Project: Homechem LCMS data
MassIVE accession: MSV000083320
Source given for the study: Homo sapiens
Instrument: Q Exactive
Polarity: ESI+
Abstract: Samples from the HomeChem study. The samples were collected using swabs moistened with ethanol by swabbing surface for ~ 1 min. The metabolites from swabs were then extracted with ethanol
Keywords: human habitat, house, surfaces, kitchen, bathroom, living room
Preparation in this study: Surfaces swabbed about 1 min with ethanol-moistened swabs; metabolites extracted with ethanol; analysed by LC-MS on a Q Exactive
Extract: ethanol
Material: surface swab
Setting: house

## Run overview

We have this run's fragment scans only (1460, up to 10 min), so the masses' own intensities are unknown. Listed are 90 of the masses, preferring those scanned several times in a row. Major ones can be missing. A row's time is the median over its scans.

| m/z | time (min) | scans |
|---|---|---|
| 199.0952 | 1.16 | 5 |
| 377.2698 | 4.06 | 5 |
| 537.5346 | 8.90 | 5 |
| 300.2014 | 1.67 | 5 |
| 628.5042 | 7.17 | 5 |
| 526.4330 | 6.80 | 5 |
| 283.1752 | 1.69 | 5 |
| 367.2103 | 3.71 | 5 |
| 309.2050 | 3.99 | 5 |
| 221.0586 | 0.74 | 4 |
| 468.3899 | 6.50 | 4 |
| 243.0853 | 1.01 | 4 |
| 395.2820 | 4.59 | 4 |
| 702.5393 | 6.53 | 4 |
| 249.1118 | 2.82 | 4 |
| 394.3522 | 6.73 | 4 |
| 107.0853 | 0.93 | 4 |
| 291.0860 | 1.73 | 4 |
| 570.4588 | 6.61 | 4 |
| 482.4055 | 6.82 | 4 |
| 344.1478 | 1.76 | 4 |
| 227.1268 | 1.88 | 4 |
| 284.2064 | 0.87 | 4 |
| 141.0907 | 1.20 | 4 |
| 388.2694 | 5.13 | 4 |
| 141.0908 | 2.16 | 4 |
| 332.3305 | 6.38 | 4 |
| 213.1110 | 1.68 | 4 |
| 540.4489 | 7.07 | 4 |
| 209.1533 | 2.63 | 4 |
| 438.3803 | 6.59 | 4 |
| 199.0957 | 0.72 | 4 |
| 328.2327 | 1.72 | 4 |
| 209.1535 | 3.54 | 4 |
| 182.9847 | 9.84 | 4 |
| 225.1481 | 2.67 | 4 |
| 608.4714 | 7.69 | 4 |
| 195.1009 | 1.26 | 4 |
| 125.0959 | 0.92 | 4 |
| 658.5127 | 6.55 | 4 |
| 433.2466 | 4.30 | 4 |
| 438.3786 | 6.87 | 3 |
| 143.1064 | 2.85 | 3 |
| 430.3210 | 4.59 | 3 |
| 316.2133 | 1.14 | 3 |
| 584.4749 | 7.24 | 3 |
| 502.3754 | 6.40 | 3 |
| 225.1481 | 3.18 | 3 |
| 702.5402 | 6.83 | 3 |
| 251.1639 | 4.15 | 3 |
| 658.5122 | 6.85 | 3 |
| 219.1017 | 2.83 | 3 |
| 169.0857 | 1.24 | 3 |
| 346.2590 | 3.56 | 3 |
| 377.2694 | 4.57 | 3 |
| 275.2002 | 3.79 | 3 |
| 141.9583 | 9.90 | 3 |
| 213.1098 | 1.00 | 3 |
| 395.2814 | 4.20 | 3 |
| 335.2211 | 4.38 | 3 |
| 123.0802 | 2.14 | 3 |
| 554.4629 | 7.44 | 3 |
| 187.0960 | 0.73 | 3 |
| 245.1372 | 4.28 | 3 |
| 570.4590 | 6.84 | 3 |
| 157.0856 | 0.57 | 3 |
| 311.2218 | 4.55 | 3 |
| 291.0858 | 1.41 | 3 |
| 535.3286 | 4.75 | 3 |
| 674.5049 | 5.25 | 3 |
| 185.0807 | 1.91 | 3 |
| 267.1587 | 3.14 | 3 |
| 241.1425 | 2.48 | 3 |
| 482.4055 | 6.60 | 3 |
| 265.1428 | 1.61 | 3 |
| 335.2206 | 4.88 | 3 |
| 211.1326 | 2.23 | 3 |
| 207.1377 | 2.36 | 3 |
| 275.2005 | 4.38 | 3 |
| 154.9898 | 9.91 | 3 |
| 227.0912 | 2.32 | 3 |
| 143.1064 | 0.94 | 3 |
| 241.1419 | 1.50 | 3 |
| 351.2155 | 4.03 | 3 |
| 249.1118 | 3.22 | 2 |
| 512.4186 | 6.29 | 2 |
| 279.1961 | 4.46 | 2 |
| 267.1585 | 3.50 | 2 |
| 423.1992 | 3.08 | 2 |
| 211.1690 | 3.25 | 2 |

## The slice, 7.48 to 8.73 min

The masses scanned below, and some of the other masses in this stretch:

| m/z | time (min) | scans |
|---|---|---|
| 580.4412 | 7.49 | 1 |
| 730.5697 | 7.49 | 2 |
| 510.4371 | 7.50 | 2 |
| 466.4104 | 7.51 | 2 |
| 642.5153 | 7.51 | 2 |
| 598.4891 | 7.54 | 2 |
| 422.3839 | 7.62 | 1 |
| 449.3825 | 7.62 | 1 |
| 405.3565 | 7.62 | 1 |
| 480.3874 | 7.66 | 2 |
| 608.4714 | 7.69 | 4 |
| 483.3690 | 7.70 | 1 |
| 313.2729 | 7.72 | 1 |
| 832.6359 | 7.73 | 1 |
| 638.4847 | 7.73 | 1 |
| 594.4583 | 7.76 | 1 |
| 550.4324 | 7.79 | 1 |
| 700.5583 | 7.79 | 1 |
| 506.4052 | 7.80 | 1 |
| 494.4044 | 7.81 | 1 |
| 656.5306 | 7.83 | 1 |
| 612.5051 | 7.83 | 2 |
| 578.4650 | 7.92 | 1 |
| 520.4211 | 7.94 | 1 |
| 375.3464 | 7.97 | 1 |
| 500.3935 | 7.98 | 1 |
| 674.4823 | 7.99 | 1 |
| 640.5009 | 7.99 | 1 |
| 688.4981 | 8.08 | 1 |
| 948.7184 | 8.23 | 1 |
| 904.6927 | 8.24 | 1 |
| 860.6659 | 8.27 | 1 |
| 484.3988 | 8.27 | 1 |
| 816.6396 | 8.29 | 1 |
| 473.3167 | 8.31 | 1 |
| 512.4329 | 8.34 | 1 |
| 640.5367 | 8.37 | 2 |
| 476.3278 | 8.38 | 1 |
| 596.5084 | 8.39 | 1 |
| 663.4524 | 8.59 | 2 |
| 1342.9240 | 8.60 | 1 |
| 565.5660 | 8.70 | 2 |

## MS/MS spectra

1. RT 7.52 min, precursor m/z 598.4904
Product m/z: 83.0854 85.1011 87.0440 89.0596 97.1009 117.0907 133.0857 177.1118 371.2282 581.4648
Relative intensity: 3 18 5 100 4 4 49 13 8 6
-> [M+NH4]+ of C31H64O9; a weak lead is CCCCCCCCCCCCCCCOCCOCCOCCOCCOCCOCCOCCOCCO or something close to it. Class: Organooxygen compounds.
Assigned peaks:
  m/z 371.2282 C16H35O9+
  m/z 87.0440 C4H7O2+
  m/z 85.1011 C6H13+

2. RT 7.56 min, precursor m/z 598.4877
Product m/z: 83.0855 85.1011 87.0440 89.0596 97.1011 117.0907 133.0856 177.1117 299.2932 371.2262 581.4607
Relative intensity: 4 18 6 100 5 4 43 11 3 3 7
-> [M+NH4]+ of C31H64O9; a weak lead is CCCCCCCCCCCCCCCOCCOCCOCCOCCOCCOCCOCCOCCO or something close to it. Class: Organooxygen compounds.
Assigned peaks:
  m/z 581.4607 C31H65O9+
  m/z 117.0907 C6H13O2+
  m/z 97.1011 C7H13+
  m/z 87.0440 C4H7O2+
  m/z 85.1011 C6H13+

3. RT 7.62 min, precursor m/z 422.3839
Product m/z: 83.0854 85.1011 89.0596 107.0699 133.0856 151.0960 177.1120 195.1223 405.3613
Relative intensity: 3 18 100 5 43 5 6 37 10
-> [M+NH4]+ of C23H48O5; a weak lead is 2-[2-[2-(2-pentadecoxyethoxy)ethoxy]ethoxy]ethanol, CCCCCCCCCCCCCCCOCCOCCOCCOCCO or something close to it. Class: Organooxygen compounds.
Assigned peaks:
  m/z 195.1223 C8H19O5+
  m/z 151.0960 C6H15O4+
  m/z 107.0699 C4H11O3+
  m/z 85.1011 C6H13+

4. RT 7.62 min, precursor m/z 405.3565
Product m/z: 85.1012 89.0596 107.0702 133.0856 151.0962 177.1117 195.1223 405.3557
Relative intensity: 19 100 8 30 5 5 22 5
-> Elutes with scan 3, and together they fit one molecule, C23H48O5, as [M+NH4]+ there and [M+H]+ here. [M+H]+ of C23H48O5; a weak lead is 2-[2-[2-(2-pentadecoxyethoxy)ethoxy]ethoxy]ethanol, CCCCCCCCCCCCCCCOCCOCCOCCOCCO or something close to it. Class: Organooxygen compounds.
Assigned peaks:
  m/z 405.3557 C23H49O5+ precursor
  m/z 195.1223 C8H19O5+
  m/z 151.0962 C6H15O4+
  m/z 107.0702 C4H11O3+
  m/z 85.1012 C6H13+

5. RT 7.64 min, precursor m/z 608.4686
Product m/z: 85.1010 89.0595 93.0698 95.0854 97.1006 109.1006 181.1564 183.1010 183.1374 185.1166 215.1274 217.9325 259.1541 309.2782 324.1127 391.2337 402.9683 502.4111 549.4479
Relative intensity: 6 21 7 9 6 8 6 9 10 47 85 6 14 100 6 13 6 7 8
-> Low-mass fragments fit 109.1006 C8H13+, 97.1006 C7H13+, 95.0854 C7H11+, 93.0698 C7H9+, 89.0595 C4H9O2+, 85.1010 C6H13+. Possible markers: 89.0595 (polyethylene glycol unit). No formula scored well. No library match.

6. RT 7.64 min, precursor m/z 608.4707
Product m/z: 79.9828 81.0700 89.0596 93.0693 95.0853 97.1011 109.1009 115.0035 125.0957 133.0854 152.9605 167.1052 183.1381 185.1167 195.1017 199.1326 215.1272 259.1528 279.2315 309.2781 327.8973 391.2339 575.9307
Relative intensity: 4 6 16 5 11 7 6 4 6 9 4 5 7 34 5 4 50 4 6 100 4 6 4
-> Likely formula C32H62O9 ([M+NH4]+, ion C32H66NO9+). This scan alone may not settle the call.
Ranked candidates for C32H62O9 [M+NH4]+:
  0.17 CCCCCCCCC=CCCCCCCCC(=O)OCCOCCOCCOCCOCCOCCOCCO (in silico)
  0.83 none of these
Assigned peaks:
  m/z 309.2781 C20H37O2+
  m/z 279.2315 C18H31O2+
  m/z 259.1528 C13H23O5+
  m/z 215.1272 C11H19O4+
  m/z 199.1326 C11H19O3+
  m/z 195.1017 C11H15O3+
  m/z 185.1167 C10H17O3+
  m/z 183.1381 C11H19O2+
  m/z 125.0957 C8H13O+
  m/z 109.1009 C8H13+
  m/z 97.1011 C7H13+
  m/z 95.0853 C7H11+
  m/z 93.0693 C7H9+
  m/z 81.0700 C6H9+

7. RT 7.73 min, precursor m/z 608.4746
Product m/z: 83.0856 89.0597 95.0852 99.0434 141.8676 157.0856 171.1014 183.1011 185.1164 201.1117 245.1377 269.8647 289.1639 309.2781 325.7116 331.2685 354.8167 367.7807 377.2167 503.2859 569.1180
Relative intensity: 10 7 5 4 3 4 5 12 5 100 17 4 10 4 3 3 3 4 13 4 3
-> Low-mass fragments fit 89.0597 C4H9O2+, 83.0856 C6H11+. No formula scored well. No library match.

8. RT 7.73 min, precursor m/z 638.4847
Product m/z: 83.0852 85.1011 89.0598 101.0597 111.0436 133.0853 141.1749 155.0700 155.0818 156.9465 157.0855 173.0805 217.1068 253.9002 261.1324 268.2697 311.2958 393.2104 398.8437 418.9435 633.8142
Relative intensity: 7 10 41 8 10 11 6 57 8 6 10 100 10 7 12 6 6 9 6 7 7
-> Low-mass fragments fit 173.0805 C8H13O4+, 157.0855 C8H13O3+, 155.0818 C7H11N2O2+, 155.0700 C8H11O3+, 133.0853 C6H13O3+, 111.0436 C6H7O2+, 101.0597 C5H9O2+, 89.0598 C4H9O2+, 85.1011 C6H13+, 83.0852 C6H11+. Possible markers: 89.0598 (polyethylene glycol unit). No formula scored well. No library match.

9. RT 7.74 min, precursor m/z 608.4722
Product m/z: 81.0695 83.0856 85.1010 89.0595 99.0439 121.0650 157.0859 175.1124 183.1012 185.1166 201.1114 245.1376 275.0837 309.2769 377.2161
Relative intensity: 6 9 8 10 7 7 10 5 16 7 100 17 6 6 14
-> Likely formula C32H62O9 ([M+NH4]+, ion C32H66NO9+). Class: Fatty Acyls. This scan alone may not settle the call.
Ranked candidates for C32H62O9 [M+NH4]+:
  0.17 CCCCCCCCC=CCCCCCCCC(=O)OCCOCCOCCOCCOCCOCCOCCO (in silico)
  0.83 none of these
Assigned peaks:
  m/z 245.1376 C12H21O5+
  m/z 201.1114 C10H17O4+
  m/z 185.1166 C10H17O3+
  m/z 183.1012 C10H15O3+
  m/z 175.1124 C12H15O+
  m/z 157.0859 C8H13O3+
  m/z 121.0650 C8H9O+
  m/z 99.0439 C5H7O2+
  m/z 85.1010 C6H13+
  m/z 83.0856 C6H11+
  m/z 81.0695 C6H9+

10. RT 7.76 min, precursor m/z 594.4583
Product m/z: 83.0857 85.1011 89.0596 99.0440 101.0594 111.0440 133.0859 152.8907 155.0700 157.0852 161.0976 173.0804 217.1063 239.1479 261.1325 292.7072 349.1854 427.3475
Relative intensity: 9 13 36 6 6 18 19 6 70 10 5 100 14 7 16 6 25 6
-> Low-mass fragments fit 157.0852 C8H13O3+, 155.0700 C8H11O3+, 133.0859 C6H13O3+, 111.0440 C6H7O2+, 101.0594 C5H9O2+, 99.0440 C5H7O2+, 89.0596 C4H9O2+, 85.1011 C6H13+, 83.0857 C6H11+. Possible markers: 133.0859 (polyethylene glycol unit), 89.0596 (polyethylene glycol unit). No formula scored well. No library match.

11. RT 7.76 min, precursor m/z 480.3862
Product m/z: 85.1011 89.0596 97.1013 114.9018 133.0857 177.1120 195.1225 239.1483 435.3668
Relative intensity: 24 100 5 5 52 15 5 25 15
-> Tentative composition C25H54NO7+.
Assigned peaks:
  m/z 435.3668 C24H51O6+
  m/z 239.1483 C10H23O6+
  m/z 195.1225 C8H19O5+
  m/z 97.1013 C7H13+
  m/z 85.1011 C6H13+

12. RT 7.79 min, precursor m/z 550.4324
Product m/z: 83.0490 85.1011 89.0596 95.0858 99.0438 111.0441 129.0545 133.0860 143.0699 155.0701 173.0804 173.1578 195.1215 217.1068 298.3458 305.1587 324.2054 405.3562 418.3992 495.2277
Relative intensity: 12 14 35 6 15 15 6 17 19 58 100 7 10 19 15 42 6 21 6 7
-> Low-mass fragments fit 155.0701 C8H11O3+, 143.0699 C7H11O3+, 133.0860 C6H13O3+, 129.0545 C6H9O3+, 111.0441 C6H7O2+, 99.0438 C5H7O2+, 95.0858 C7H11+, 89.0596 C4H9O2+, 85.1011 C6H13+, 83.0490 C5H7O+. Possible markers: 133.0860 (polyethylene glycol unit), 89.0596 (polyethylene glycol unit). No formula scored well. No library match.

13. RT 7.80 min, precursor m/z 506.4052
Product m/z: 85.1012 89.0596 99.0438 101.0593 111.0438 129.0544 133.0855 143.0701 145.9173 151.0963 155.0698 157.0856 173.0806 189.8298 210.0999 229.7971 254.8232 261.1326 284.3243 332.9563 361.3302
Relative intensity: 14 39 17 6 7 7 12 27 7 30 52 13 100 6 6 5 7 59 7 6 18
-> Candidate ion formulas, none certain: C27H56NO7+ 0.53. If right, neutral C27H52O7, [M+NH4]+. Under C27H56NO7+: peaks explained: 361.3302 C21H45O4+, 261.1326 C12H21O6+, 173.0806 C8H13O4+, 157.0856 C8H13O3+, 155.0698 C8H11O3+, 151.0963 C6H15O4+, 143.0701 C7H11O3+, 129.0544 C6H9O3+, 111.0438 C6H7O2+, 101.0593 C5H9O2+, 99.0438 C5H7O2+, 85.1012 C6H13+. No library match.

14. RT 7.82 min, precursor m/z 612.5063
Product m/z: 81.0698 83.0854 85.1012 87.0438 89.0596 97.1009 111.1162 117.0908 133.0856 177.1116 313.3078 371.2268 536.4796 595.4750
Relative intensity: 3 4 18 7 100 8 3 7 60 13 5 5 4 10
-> [M+NH4]+ of C32H66O9; a weak lead is CCCCCCCCCCCCCCCCOCCOCCOCCOCCOCCOCCOCCOCCO or something close to it. Class: Organooxygen compounds.
Assigned peaks:
  m/z 595.4750 C32H67O9+
  m/z 371.2268 C16H35O9+
  m/z 117.0908 C6H13O2+
  m/z 97.1009 C7H13+
  m/z 87.0438 C4H7O2+
  m/z 85.1012 C6H13+

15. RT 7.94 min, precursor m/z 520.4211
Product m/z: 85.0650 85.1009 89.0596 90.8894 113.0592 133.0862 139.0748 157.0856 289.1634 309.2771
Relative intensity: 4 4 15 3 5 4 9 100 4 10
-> Low-mass fragments fit 157.0856 C8H13O3+, 113.0592 C6H9O2+, 89.0596 C4H9O2+. Possible markers: 89.0596 (polyethylene glycol unit). Candidate ion formulas, none certain: C28H58NO7+ 0.24. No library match.

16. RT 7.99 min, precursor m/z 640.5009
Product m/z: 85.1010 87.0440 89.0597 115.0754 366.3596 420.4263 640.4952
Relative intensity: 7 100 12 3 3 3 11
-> Tentative composition C33H70NO10+. This scan alone may not settle the call.
Ranked candidates for C33H66O10 [M+NH4]+:
  0.28 C=CCOCCOCCOCCOCCOCCOCCOCCOCCOCCOCCCCCCCCCCCC
  0.72 none of these
Assigned peaks:
  m/z 640.4952 C33H70NO10+ precursor
  m/z 89.0597 C4H9O2+
  m/z 87.0440 C4H7O2+
  m/z 85.1010 C6H13+

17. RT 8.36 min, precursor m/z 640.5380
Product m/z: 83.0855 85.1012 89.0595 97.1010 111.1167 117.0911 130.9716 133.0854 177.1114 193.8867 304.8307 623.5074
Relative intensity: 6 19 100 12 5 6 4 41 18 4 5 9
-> [M+NH4]+ of C34H70O9; a weak lead is CCCCCCCCCCCCCCCCCCOCCOCCOCCOCCOCCOCCOCCOCCO or something close to it. Class: Organooxygen compounds.
Assigned peaks:
  m/z 623.5074 C34H71O9+
  m/z 117.0911 C6H13O2+
  m/z 111.1167 C8H15+
  m/z 97.1010 C7H13+
  m/z 85.1012 C6H13+
  m/z 83.0855 C6H11+

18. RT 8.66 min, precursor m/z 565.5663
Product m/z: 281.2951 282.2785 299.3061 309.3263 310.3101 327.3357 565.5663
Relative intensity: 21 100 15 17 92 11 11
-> Likely N-[2-(hexadecanoylamino)ethyl]octadecanamide, CCCCCCCCCCCCCCCCCC(=O)NCCNC(=O)CCCCCCCCCCCCCCC or a close isomer (C36H72N2O2, [M+H]+). Class: Fatty Acyls.
Assigned peaks:
  m/z 565.5663 C36H73N2O2+ precursor
  m/z 327.3357 C20H43N2O+
  m/z 310.3101 C20H40NO+
  m/z 309.3263 C20H41N2+
  m/z 299.3061 C18H39N2O+
  m/z 282.2785 C18H36NO+
  m/z 281.2951 C18H37N2+

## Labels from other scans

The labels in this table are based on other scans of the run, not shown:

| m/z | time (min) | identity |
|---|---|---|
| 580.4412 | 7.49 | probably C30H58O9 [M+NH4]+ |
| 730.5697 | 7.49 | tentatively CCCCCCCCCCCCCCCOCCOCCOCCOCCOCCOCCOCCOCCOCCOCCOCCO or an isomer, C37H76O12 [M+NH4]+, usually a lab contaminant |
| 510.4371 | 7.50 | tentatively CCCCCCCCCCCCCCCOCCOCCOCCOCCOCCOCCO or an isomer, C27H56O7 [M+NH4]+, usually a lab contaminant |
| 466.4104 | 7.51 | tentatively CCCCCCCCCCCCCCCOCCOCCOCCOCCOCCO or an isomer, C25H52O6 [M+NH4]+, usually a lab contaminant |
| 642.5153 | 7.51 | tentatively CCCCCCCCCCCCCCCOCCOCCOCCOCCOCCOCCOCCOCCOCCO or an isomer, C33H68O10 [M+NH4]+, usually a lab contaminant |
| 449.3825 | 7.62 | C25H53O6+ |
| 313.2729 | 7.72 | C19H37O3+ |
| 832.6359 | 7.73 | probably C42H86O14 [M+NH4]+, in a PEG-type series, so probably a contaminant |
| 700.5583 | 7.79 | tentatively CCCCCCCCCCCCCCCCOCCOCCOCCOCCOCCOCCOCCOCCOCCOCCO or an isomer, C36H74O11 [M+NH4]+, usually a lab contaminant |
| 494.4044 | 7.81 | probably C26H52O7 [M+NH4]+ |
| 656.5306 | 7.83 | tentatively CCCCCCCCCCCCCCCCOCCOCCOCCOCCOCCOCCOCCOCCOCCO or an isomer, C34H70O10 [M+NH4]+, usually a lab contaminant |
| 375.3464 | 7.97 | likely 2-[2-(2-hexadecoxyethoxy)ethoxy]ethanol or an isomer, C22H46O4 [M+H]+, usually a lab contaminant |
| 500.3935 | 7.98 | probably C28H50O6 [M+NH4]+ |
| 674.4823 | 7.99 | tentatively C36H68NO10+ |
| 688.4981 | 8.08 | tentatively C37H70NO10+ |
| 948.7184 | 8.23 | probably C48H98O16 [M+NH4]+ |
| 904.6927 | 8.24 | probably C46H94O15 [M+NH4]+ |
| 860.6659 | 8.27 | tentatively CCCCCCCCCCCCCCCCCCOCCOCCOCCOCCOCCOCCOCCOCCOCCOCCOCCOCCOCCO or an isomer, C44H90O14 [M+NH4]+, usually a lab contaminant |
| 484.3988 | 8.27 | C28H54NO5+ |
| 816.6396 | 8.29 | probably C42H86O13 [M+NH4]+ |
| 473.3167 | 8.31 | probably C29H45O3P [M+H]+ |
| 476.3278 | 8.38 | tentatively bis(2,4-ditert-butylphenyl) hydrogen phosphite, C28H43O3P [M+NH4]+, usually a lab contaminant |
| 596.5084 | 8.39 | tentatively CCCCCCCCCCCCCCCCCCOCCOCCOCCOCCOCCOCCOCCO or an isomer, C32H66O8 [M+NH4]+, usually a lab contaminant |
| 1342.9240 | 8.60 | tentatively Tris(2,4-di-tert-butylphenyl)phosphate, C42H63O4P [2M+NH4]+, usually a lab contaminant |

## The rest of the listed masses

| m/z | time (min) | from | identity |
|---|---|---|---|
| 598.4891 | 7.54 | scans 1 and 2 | tentatively CCCCCCCCCCCCCCCOCCOCCOCCOCCOCCOCCOCCOCCO or an isomer, C31H64O9 [M+NH4]+, usually a lab contaminant |
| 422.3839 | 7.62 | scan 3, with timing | probably [M+NH4]+ of the molecule that gives 405.3565 (C23H48O5), usually a lab contaminant |
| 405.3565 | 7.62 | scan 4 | tentatively 2-[2-[2-(2-pentadecoxyethoxy)ethoxy]ethoxy]ethanol or an isomer, C23H48O5 [M+H]+, usually a lab contaminant |
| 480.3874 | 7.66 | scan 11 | tentatively C25H54NO7+ |
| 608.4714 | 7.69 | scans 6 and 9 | probably C32H62O9 [M+NH4]+ |
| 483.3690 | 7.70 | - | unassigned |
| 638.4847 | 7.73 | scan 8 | unassigned |
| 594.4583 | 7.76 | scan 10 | unassigned |
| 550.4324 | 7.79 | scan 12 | unassigned |
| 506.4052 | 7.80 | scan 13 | unassigned |
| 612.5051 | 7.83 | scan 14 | tentatively CCCCCCCCCCCCCCCCOCCOCCOCCOCCOCCOCCOCCOCCO or an isomer, C32H66O9 [M+NH4]+, usually a lab contaminant |
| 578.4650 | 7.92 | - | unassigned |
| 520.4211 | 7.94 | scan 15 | unassigned |
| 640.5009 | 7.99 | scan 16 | tentatively C33H70NO10+ |
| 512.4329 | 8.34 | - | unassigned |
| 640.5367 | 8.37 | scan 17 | tentatively CCCCCCCCCCCCCCCCCCOCCOCCOCCOCCOCCOCCOCCOCCO or an isomer, C34H70O9 [M+NH4]+, usually a lab contaminant |
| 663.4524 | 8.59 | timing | probably [M+H]+ of the molecule that gives 1342.9240 (tentatively Tris(2,4-di-tert-butylphenyl)phosphate), usually a lab contaminant |
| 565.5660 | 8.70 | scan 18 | likely N-[2-(hexadecanoylamino)ethyl]octadecanamide or an isomer, C36H72N2O2 [M+H]+, usually a lab contaminant |

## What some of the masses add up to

- At 7.62 min, 2 masses probably come from one molecule, tentatively 2-[2-[2-(2-pentadecoxyethoxy)ethoxy]ethoxy]ethanol or an isomer (C23H48O5), usually a lab contaminant: 405.3565 [M+H]+ and 422.3839 [M+NH4]+.
- At 8.60 min, 2 masses probably come from one molecule, tentatively Tris(2,4-di-tert-butylphenyl)phosphate (C42H63O4P), usually a lab contaminant: 1342.9240 [2M+NH4]+ and 663.4524 [M+H]+.